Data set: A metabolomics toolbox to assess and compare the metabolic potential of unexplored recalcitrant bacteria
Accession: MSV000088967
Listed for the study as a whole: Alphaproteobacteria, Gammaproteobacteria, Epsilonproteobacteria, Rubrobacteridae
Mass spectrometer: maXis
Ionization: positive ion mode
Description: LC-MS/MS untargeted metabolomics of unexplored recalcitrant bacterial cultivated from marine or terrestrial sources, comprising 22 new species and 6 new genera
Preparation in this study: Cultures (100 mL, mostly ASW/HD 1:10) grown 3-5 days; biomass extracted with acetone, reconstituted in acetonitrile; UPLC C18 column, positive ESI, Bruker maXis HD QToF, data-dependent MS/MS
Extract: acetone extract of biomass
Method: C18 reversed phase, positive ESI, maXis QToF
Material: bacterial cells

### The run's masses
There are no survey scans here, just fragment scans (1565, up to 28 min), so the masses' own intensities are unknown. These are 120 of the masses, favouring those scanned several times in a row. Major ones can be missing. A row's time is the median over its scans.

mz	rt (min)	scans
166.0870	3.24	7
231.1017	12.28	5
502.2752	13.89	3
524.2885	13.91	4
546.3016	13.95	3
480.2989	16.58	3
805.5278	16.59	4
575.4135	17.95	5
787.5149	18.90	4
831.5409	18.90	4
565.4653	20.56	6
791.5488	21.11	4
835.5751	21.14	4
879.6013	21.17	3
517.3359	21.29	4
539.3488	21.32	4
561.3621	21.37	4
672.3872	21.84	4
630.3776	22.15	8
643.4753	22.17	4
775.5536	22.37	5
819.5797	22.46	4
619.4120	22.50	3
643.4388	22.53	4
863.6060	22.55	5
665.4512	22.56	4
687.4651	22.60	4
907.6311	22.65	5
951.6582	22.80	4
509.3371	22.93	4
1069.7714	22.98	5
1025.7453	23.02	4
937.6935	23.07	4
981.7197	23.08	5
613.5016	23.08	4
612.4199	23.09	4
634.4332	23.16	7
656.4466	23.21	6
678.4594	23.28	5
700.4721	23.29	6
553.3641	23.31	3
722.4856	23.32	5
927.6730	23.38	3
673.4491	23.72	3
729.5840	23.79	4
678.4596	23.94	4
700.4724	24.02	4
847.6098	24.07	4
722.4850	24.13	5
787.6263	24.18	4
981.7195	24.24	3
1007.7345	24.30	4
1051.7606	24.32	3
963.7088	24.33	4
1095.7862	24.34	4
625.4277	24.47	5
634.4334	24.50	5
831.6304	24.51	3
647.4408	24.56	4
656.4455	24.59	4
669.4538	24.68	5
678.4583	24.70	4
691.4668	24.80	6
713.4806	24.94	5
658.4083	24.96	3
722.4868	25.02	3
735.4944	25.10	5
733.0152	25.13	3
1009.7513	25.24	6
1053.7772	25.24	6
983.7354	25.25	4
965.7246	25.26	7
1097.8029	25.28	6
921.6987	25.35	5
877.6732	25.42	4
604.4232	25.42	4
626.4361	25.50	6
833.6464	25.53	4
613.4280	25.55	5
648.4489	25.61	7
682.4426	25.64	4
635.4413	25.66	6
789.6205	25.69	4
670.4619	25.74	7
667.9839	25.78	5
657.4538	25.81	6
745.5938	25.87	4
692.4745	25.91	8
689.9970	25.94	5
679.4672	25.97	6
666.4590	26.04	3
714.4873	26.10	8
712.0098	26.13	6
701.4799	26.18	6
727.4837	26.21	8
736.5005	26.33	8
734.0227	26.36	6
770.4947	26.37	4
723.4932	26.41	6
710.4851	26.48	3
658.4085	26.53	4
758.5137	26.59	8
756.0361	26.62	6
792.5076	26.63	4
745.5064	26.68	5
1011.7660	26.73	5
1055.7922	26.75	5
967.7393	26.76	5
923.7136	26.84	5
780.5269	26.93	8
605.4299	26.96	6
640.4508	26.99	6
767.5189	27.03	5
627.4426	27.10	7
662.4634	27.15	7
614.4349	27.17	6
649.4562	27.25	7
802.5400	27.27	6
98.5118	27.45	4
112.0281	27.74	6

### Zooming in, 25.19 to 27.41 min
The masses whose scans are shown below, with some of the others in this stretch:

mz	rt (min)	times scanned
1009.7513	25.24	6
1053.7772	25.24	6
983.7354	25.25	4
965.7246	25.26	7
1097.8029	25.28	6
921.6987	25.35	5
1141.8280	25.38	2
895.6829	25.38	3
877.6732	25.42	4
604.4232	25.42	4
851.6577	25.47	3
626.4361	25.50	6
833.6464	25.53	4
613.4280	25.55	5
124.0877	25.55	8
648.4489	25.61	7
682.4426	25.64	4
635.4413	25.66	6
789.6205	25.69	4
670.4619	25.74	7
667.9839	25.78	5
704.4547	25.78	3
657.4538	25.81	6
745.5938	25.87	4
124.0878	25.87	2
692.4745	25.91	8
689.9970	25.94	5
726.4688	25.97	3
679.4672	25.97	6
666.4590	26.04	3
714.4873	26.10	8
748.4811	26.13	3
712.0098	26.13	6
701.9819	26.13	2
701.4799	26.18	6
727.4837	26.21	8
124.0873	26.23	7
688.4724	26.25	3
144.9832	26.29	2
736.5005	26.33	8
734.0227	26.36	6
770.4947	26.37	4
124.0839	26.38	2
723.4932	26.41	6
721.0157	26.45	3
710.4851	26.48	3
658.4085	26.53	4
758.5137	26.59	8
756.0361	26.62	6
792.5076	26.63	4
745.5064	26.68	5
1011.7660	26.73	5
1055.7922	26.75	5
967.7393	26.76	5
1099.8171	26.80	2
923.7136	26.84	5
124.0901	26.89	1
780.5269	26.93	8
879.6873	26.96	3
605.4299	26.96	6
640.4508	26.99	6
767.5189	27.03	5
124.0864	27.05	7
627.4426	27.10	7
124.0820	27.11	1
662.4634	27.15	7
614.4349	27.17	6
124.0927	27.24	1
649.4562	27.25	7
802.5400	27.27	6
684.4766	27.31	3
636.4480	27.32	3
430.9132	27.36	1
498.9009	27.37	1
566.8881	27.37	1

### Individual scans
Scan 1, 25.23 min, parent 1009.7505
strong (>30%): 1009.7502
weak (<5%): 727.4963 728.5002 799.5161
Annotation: Ion C56H106NaO13+, likely [M+Na]+ of C56H106O13; structure open. This scan alone may not settle the call. Estimated probability 0.70.
Annotated peaks: 799.5161 C41H76NaO13+; 1009.7502 precursor
Possible structures for C56H106O13 [M+Na]+ (probability): CCCCCCCCC=CCCCCCCCC(=O)OCCOCCOCCOCCOCCOCCOCCOCCOCCOCCOC(=O)CCCCCCCC=CCCCCCCCC (in silico): 0.13; none of these: 0.87

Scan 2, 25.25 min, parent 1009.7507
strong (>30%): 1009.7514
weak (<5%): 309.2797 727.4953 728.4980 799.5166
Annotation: Ion C56H106NaO13+, likely [M+Na]+ of C56H106O13; structure open. This scan alone may not settle the call. Estimated probability 0.70.
Annotated peaks: 309.2797 C20H37O2+; 799.5166 C41H76NaO13+; 1009.7514 precursor
Possible structures for C56H106O13 [M+Na]+ (probability): CCCCCCCCC=CCCCCCCCC(=O)OCCOCCOCCOCCOCCOCCOCCOCCOCCOCCOC(=O)CCCCCCCC=CCCCCCCCC (in silico): 0.13; none of these: 0.87

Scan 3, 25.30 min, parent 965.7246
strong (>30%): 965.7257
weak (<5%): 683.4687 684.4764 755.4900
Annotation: Tentatively CCCCCCCCC=CCCCCCCCC(=O)OCCOCCOCCOCCOCCOCCOCCOCCOCCOC(=O)CCCCCCCC=CCCCCCCCC or a related isomer (C54H102O12, [M+Na]+). This scan alone may not settle the call. Estimated probability 0.66.
Annotated peaks: 683.4687 C36H68NaO10+; 755.4900 C39H72NaO12+; 965.7257 precursor

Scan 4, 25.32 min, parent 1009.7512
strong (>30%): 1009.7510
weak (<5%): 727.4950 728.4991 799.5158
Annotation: Ion C56H106NaO13+, likely [M+Na]+ of C56H106O13; structure open. This scan alone may not settle the call. Estimated probability 0.70.
Annotated peaks: 799.5158 C41H76NaO13+; 1009.7510 precursor
Possible structures for C56H106O13 [M+Na]+ (probability): CCCCCCCCC=CCCCCCCCC(=O)OCCOCCOCCOCCOCCOCCOCCOCCOCCOCCOC(=O)CCCCCCCC=CCCCCCCCC (in silico): 0.13; none of these: 0.87

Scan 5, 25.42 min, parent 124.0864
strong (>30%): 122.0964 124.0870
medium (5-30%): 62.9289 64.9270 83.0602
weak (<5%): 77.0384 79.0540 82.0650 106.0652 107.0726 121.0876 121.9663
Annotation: Best ion formula, uncertain: C6H10N3+. This spectrum alone may not be enough to confirm it.

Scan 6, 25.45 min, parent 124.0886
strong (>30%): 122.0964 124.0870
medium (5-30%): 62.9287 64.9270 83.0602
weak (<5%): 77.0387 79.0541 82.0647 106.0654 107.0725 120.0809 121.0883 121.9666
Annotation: Fragments with one fitting formula: 83.0602 C4H7N2+, 79.0541 C6H7+. No formula scored well. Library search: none.

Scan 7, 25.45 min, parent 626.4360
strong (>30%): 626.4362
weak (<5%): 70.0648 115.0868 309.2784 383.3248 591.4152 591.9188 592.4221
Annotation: Fragments with one fitting formula: 115.0868 C5H11N2O+, 70.0648 C4H8N+. Commonly read as 70.0648 (proline immonium), though other structures fit. No formula scored well. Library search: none.

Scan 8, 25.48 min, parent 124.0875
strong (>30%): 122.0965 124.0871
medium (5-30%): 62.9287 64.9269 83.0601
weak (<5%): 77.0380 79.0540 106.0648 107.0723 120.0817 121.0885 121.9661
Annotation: Best ion formula, uncertain: C6H10N3+.

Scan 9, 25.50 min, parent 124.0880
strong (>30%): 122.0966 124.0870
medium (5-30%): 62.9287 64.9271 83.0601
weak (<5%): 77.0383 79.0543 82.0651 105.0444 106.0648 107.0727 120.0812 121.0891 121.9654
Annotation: Best ion formula, uncertain: C6H10N3+.

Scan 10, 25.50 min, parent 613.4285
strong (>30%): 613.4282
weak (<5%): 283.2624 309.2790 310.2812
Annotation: Ion C32H62NaO9+, likely [M+Na]+ of C32H62O9; structure open. This scan alone may not settle the call. Estimated probability 0.73.
Annotated peaks: 283.2624 C18H35O2+; 309.2790 C20H37O2+; 613.4282 precursor
Possible structures for C32H62O9 [M+Na]+ (probability): CCCCCCCCC=CCCCCCCCC(=O)OCCOCCOCCOCCOCCOCCOCCO (in silico): 0.15; none of these: 0.85

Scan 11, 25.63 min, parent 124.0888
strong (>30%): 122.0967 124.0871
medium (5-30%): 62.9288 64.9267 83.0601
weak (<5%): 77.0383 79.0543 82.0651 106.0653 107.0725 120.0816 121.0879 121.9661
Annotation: Fragments with one fitting formula: 79.0543 C6H7+. No formula scored well. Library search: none.

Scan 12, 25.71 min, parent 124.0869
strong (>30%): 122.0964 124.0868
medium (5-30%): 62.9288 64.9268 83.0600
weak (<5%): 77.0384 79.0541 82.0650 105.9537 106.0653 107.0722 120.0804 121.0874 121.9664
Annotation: Best ion formula, uncertain: C6H10N3+. This spectrum alone may not be enough to confirm it.

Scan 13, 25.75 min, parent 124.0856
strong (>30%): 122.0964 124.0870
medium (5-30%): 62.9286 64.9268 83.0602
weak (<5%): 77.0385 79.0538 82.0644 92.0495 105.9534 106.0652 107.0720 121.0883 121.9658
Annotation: Fragments with one fitting formula: 83.0602 C4H7N2+, 79.0538 C6H7+, 77.0385 C6H5+. No formula scored well. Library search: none.

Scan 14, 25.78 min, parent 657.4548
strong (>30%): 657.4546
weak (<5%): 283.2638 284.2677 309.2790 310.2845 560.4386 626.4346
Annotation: [M+Na]+ of C34H66O10; probably CCCCCCCCC=CCCCCCCCC(=O)OCCOCCOCCOCCOCCOCCOCCOCCO or a near isomer. Estimated probability 0.71.
Annotated peaks: 283.2638 C18H35O2+; 309.2790 C20H37O2+; 657.4546 precursor

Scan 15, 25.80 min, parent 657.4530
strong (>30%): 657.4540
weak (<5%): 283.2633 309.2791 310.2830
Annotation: [M+Na]+ of C34H66O10; probably CCCCCCCCC=CCCCCCCCC(=O)OCCOCCOCCOCCOCCOCCOCCOCCO or a near isomer. Estimated probability 0.71.
Annotated peaks: 283.2633 C18H35O2+; 309.2791 C20H37O2+; 657.4540 precursor

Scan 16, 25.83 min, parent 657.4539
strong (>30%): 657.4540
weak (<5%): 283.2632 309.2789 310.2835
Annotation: [M+Na]+ of C34H66O10; probably CCCCCCCCC=CCCCCCCCC(=O)OCCOCCOCCOCCOCCOCCOCCOCCO or a near isomer. Estimated probability 0.71.
Annotated peaks: 283.2632 C18H35O2+; 309.2789 C20H37O2+; 657.4540 precursor

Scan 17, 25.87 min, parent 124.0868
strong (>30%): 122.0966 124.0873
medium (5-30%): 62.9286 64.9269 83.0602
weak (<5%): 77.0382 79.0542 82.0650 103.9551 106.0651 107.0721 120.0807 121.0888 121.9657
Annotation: Best ion formula, uncertain: C6H10N3+.

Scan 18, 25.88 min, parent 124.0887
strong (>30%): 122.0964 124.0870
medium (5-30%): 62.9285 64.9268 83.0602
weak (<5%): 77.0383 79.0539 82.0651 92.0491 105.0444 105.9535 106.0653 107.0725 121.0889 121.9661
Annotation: Fragments with one fitting formula: 83.0602 C4H7N2+, 79.0539 C6H7+. No formula scored well. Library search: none.

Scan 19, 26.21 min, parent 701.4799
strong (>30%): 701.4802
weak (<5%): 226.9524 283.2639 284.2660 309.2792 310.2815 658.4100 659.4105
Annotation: Best ion formula, uncertain: C36H70NaO11+. Estimated probability 0.63.
Annotated peaks: 283.2639 C18H35O2+; 309.2792 C20H37O2+; 701.4802 precursor
Possible structures for C36H70O11 [M+Na]+ (probability): CCCCCCCCC=CCCCCCCCC(=O)OCCOCCOCCOCCOCCOCCOCCOCCOCCO: 0.13; none of these: 0.87

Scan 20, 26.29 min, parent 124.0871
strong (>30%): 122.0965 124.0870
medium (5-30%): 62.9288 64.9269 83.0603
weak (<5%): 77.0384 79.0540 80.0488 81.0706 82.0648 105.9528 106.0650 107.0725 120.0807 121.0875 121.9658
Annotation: Best ion formula, uncertain: C6H10N3+. This spectrum alone may not be enough to confirm it.

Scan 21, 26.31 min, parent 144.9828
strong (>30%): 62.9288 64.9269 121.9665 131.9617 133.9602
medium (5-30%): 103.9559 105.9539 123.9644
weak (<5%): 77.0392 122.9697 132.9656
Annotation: Reads as inorganic or metal-containing ion. Estimated probability 0.80.

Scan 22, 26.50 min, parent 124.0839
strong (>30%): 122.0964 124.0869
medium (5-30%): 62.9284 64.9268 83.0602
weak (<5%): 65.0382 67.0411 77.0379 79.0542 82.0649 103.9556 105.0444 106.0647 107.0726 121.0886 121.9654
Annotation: No formula scored well. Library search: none.

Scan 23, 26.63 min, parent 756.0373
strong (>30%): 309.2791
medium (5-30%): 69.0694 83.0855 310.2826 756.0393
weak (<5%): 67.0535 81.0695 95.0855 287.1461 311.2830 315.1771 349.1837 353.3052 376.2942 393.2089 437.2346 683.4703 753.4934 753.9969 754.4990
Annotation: Fragments with one fitting formula: 83.0855 C6H11+, 69.0694 C5H9+. No formula scored well. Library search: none.

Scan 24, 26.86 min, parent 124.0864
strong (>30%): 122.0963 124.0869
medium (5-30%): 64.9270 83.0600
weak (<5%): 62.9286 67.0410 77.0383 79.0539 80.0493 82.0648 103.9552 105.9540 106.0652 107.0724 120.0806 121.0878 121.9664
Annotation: Best ion formula, uncertain: C6H10N3+. This spectrum alone may not be enough to confirm it.

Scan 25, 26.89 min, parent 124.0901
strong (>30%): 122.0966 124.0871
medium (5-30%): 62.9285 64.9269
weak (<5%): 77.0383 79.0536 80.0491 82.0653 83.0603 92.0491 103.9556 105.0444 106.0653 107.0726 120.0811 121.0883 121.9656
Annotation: No formula scored well. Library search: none.

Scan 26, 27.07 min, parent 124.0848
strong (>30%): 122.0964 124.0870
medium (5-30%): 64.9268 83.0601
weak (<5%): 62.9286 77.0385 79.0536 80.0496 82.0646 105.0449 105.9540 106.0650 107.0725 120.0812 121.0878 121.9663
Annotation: Fragments with one fitting formula: 83.0601 C4H7N2+, 79.0536 C6H7+. No formula scored well. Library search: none.

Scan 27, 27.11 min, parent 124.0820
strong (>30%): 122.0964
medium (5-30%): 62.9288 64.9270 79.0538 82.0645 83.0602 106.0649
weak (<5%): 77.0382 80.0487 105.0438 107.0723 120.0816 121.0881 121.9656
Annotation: No formula scored well. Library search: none.

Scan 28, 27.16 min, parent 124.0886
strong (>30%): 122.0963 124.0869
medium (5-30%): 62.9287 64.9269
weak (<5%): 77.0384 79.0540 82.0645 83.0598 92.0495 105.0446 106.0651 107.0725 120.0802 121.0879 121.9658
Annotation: Fragments with one fitting formula: 79.0540 C6H7+. No formula scored well. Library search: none.

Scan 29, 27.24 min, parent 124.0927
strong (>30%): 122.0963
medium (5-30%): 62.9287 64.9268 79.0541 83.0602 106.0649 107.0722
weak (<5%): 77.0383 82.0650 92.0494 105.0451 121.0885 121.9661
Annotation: No formula scored well. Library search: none.

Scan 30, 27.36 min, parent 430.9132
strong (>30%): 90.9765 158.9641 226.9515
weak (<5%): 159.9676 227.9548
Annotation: Reads as salt cluster ion. Estimated probability 0.80.

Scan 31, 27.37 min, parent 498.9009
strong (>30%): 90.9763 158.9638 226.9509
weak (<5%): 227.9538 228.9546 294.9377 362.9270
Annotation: Reads as salt cluster ion. Estimated probability 0.96.

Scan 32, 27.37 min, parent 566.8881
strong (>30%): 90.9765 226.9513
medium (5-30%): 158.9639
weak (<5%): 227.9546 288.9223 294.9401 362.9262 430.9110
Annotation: Reads as salt cluster ion. Estimated probability 0.80.

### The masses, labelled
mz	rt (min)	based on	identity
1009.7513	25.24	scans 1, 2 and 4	probably C56H106O13 [M+Na]+, in a PEG-type series, so probably a contaminant
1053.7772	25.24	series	probably an ethoxylated polymer, in a series with steps of C2H4O
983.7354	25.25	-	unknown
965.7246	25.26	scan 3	tentatively CCCCCCCCC=CCCCCCCCC(=O)OCCOCCOCCOCCOCCOCCOCCOCCOCCOC(=O)CCCCCCCC=CCCCCCCCC or an isomer, C54H102O12 [M+Na]+, usually a lab contaminant
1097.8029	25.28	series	probably an ethoxylated polymer, in a series with steps of C2H4O
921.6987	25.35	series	probably an ethoxylated polymer, in a series with steps of C2H4O
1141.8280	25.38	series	probably an ethoxylated polymer, in a series with steps of C2H4O
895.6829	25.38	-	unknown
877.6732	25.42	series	probably an ethoxylated polymer, in a series with steps of C2H4O
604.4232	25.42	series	probably an ethoxylated polymer, in a series with steps of C2H4O
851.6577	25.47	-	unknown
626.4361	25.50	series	probably an ethoxylated polymer, in a series with steps of C2H4O
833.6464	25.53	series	probably an ethoxylated polymer, in a series with steps of C2H4O
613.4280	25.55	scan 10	probably C32H62O9 [M+Na]+, in a PEG-type series, so probably a contaminant
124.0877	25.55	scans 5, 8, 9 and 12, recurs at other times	tentatively C6H10N3+ (perhaps background, or a peak's tail)
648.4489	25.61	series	probably an ethoxylated polymer, in a series with steps of C2H4O
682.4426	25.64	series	probably an ethoxylated polymer, in a series with steps of C2H4O
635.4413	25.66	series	probably an ethoxylated polymer, in a series with steps of C2H4O
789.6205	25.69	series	probably an ethoxylated polymer, in a series with steps of C2H4O
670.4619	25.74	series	probably an ethoxylated polymer, in a series with steps of C2H4O
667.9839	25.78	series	probably an ethoxylated polymer, in a series with steps of C2H4O
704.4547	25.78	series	probably an ethoxylated polymer, in a series with steps of C2H4O
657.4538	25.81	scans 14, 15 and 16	likely CCCCCCCCC=CCCCCCCCC(=O)OCCOCCOCCOCCOCCOCCOCCOCCO or an isomer, C34H66O10 [M+Na]+, usually a lab contaminant
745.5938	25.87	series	probably an ethoxylated polymer, in a series with steps of C2H4O
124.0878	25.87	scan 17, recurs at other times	tentatively C6H10N3+ (perhaps background, or a peak's tail)
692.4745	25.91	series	probably an ethoxylated polymer, in a series with steps of C2H4O
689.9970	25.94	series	probably an ethoxylated polymer, in a series with steps of C2H4O
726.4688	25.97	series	probably an ethoxylated polymer, in a series with steps of C2H4O
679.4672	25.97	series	probably an ethoxylated polymer, in a series with steps of C2H4O
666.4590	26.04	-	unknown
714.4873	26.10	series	probably an ethoxylated polymer, in a series with steps of C2H4O
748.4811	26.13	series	probably an ethoxylated polymer, in a series with steps of C2H4O
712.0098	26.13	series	probably an ethoxylated polymer, in a series with steps of C2H4O
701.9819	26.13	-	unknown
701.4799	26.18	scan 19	tentatively C36H70NaO11+, in a PEG-type series, so probably a contaminant
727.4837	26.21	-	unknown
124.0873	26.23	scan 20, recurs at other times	tentatively C6H10N3+ (perhaps background, or a peak's tail)
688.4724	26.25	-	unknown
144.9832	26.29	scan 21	probably an inorganic or metal-containing ion
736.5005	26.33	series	probably an ethoxylated polymer, in a series with steps of C2H4O
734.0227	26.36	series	probably an ethoxylated polymer, in a series with steps of C2H4O
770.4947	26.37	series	probably an ethoxylated polymer, in a series with steps of C2H4O
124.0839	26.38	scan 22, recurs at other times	unknown (perhaps background, or a peak's tail)
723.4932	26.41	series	probably an ethoxylated polymer, in a series with steps of C2H4O
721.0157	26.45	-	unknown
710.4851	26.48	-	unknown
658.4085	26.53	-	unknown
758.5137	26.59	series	probably an ethoxylated polymer, in a series with steps of C2H4O
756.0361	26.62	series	probably an ethoxylated polymer, in a series with steps of C2H4O
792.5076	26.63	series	probably an ethoxylated polymer, in a series with steps of C2H4O
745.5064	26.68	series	probably an ethoxylated polymer, in a series with steps of C2H4O
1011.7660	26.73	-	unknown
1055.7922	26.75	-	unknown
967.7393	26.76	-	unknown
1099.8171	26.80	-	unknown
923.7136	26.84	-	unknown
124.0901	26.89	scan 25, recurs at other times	unknown (perhaps background, or a peak's tail)
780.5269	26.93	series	probably an ethoxylated polymer, in a series with steps of C2H4O
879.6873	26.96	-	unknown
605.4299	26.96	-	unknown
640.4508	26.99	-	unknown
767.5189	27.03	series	probably an ethoxylated polymer, in a series with steps of C2H4O
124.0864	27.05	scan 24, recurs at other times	tentatively C6H10N3+ (perhaps background, or a peak's tail)
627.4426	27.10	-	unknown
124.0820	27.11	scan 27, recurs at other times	unknown (perhaps background, or a peak's tail)
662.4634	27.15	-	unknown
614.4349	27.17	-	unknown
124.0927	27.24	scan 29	unknown
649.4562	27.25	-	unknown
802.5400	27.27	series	probably an ethoxylated polymer, in a series with steps of C2H4O
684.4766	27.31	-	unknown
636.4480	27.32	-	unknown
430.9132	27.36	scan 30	probably a salt cluster ion
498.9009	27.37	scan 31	probably a salt cluster ion
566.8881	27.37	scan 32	probably a salt cluster ion